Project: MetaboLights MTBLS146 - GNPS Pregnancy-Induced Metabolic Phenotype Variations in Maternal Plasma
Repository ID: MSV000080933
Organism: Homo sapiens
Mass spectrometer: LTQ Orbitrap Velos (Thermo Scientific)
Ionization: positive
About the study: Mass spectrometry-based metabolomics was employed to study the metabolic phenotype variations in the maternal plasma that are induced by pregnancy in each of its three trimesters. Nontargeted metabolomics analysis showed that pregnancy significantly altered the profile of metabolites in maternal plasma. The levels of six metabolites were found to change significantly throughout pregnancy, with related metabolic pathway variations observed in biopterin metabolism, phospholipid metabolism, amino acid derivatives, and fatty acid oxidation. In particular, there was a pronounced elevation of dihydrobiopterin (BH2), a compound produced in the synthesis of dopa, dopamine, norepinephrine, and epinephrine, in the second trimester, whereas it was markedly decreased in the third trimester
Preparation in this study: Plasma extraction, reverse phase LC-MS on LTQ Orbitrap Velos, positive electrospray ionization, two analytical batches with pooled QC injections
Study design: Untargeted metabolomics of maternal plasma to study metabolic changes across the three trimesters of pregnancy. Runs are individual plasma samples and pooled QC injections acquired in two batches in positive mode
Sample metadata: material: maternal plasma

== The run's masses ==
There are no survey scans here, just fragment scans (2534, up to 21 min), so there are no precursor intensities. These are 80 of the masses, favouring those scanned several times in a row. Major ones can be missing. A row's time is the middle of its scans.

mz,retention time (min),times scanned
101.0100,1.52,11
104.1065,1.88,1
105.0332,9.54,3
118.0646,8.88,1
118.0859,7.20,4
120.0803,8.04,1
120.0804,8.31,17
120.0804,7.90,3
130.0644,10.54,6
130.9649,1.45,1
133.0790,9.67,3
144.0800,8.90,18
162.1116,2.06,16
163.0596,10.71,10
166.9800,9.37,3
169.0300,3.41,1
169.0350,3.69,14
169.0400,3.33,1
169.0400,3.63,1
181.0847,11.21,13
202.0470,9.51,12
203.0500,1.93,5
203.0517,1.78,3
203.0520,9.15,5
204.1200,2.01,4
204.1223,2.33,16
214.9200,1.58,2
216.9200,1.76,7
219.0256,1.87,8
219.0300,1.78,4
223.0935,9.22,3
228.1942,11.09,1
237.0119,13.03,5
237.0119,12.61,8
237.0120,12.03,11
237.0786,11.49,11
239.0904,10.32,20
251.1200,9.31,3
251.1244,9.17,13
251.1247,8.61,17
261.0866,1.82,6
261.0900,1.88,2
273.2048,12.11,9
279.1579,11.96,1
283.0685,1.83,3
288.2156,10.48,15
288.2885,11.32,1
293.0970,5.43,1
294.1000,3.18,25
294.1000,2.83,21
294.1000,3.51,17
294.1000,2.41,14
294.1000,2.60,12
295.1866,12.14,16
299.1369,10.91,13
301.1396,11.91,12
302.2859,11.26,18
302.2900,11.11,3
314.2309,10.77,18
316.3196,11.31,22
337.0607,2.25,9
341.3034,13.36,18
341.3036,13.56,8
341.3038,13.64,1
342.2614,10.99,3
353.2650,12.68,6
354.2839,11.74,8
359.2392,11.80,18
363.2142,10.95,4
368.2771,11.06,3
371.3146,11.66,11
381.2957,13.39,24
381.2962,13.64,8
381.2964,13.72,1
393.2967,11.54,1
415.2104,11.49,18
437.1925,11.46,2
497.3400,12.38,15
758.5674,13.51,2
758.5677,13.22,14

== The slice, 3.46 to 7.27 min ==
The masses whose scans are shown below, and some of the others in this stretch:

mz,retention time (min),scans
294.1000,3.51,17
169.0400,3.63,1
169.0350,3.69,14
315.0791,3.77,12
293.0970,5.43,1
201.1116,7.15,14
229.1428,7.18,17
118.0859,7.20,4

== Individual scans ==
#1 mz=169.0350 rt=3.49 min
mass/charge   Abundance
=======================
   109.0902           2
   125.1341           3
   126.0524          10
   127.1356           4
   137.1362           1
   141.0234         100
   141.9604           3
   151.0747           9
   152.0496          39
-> Ion formula C5H5N4O3+; adduct and structure open. This scan alone may not settle the call. Some main peaks are unassigned, so the spectrum may be mixed.

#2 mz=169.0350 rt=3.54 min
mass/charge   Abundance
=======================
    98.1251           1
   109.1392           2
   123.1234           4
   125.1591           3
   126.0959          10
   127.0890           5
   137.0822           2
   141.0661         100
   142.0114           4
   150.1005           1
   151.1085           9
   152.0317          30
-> Ion formula probably C5H5N4O3+. This scan alone may not settle the call. Some main peaks are unassigned, so the spectrum may be mixed.

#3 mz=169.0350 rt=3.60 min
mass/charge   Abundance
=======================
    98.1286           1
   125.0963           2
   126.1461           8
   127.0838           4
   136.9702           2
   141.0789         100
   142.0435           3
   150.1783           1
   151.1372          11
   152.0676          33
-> Ion formula probably C5H5N4O3+. This scan alone may not settle the call. Some main peaks are unassigned, so the spectrum may be mixed.

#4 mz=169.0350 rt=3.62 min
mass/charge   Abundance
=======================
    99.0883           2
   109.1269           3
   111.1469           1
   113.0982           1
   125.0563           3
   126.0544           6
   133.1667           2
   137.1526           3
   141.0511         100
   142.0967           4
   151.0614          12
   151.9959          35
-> Ion formula probably C5H5N4O3+. This scan alone may not settle the call. Some main peaks are unassigned, so the spectrum may be mixed.

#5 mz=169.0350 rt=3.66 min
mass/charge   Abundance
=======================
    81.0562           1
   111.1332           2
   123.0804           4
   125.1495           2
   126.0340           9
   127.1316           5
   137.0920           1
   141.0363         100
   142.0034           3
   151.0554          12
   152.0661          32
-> [M+H]+ of C5H4N4O3; best candidate, uncertain: Uric acid, O=c1[nH]c(=O)c2[nH]c(O)nc2[nH]1.

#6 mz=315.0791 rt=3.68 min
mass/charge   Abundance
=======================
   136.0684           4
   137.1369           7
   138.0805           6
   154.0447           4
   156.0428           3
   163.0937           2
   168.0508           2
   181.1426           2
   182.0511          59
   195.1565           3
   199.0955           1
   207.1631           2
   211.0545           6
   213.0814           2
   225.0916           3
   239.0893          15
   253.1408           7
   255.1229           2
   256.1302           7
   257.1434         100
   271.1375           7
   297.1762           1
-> Ion formula probably C10H16N2NaO8+. This scan alone may not settle the call. Some main peaks are unassigned, so the spectrum may be mixed.

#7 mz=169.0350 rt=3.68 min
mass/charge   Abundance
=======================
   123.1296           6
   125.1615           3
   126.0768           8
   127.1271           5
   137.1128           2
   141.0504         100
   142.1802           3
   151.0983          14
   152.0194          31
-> Ion formula probably C5H5N4O3+. This scan alone may not settle the call. Some main peaks are unassigned, so the spectrum may be mixed.

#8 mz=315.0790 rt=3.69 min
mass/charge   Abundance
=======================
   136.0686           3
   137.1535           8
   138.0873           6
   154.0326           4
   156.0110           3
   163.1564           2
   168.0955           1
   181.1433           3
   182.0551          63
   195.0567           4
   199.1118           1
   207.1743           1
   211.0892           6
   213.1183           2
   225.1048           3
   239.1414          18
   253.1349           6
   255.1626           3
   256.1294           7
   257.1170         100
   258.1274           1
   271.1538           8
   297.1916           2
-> Ion formula probably C10H16N2NaO8+. This scan alone may not settle the call. Some main peaks are unassigned, so the spectrum may be mixed.

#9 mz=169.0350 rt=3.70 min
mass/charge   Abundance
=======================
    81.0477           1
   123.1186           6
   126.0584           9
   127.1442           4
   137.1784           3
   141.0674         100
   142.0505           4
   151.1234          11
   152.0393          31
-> Ion formula C5H5N4O3+; adduct and structure open. This scan alone may not settle the call. Some main peaks are unassigned, so the spectrum may be mixed.

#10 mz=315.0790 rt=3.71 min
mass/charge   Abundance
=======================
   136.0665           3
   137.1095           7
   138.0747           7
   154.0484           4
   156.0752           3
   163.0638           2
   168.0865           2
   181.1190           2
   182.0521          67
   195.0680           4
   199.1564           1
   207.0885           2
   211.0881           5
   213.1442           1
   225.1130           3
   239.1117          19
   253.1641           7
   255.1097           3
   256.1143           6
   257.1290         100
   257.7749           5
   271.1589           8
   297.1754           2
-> Ion formula probably C10H16N2NaO8+. This scan alone may not settle the call. Some main peaks are unassigned, so the spectrum may be mixed.

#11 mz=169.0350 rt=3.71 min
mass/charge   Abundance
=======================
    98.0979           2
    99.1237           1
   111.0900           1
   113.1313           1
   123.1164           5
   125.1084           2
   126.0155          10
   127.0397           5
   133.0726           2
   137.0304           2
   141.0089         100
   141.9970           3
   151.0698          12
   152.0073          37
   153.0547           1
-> Ion formula probably C5H5N4O3+. This scan alone may not settle the call. Some main peaks are unassigned, so the spectrum may be mixed.

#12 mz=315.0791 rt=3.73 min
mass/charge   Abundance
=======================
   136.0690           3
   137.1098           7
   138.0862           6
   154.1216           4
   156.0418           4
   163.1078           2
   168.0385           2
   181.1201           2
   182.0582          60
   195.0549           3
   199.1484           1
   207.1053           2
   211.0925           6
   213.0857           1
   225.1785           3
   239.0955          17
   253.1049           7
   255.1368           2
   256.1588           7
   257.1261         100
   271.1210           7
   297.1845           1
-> Ion formula probably C10H16N2NaO8+. This scan alone may not settle the call. Some main peaks are unassigned, so the spectrum may be mixed.

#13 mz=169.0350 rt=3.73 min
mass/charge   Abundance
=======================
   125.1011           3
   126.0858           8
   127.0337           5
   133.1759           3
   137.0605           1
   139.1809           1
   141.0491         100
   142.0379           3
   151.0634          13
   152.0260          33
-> Ion formula C5H5N4O3+; adduct and structure open. This scan alone may not settle the call. Some main peaks are unassigned, so the spectrum may be mixed.

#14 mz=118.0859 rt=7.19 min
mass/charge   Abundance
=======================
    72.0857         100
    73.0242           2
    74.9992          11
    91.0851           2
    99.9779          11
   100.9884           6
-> Ion formula probably C5H12NO2+. Some main peaks are unassigned, so the spectrum may be mixed.

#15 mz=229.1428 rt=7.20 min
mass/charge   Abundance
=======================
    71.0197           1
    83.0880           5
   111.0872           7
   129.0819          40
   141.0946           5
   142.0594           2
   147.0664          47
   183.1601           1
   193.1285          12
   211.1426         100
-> Ion formula probably C12H21O4+. This scan alone may not settle the call. Some main peaks are unassigned, so the spectrum may be mixed.

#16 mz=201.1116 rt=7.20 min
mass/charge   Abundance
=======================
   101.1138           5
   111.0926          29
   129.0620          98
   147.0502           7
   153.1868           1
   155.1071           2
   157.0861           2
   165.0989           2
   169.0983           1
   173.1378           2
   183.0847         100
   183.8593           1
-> Ion formula probably C10H17O4+. This scan alone may not settle the call. Some main peaks are unassigned, so the spectrum may be mixed.

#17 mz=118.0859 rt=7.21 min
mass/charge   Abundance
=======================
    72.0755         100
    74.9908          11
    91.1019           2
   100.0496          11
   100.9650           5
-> Ion formula probably C5H12NO2+. Some main peaks are unassigned, so the spectrum may be mixed.

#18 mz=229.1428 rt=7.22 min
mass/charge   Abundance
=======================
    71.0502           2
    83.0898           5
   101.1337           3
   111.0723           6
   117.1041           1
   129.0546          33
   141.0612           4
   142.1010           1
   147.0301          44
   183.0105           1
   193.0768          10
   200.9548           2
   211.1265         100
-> Ion formula probably C12H21O4+. This scan alone may not settle the call. Some main peaks are unassigned, so the spectrum may be mixed.

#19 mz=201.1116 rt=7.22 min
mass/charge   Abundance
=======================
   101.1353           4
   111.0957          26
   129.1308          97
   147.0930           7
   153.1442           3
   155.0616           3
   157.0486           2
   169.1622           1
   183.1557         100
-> Ion formula probably C10H17O4+. This scan alone may not settle the call. Some main peaks are unassigned, so the spectrum may be mixed.

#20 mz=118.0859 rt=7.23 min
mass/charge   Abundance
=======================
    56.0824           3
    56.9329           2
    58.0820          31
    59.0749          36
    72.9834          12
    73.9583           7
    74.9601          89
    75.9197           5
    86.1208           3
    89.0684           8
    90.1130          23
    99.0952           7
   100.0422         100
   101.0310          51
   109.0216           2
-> Ion formula probably C5H12NO2+. This scan alone may not settle the call. Some main peaks are unassigned, so the spectrum may be mixed.

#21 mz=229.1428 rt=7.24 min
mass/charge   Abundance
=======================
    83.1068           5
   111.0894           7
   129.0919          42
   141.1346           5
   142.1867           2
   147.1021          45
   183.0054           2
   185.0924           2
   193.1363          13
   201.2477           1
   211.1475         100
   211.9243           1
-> Ion formula probably C12H21O4+. This scan alone may not settle the call. Some main peaks are unassigned, so the spectrum may be mixed.

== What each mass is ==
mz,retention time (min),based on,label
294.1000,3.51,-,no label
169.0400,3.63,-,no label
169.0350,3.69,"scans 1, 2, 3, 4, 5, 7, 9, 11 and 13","tentatively Uric acid, C5H4N4O3 [M+H]+"
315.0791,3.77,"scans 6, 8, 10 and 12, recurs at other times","tentatively C10H16N2NaO8+ (the spectrum may be mixed) (perhaps background, or a peak's tail)"
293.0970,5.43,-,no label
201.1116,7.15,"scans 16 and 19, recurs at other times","tentatively C10H17O4+ (the spectrum may be mixed) (perhaps background, or a peak's tail)"
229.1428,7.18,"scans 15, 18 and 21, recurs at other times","tentatively C12H21O4+ (the spectrum may be mixed) (perhaps background, or a peak's tail)"
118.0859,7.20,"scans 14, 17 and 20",tentatively C5H12NO2+ (the spectrum may be mixed)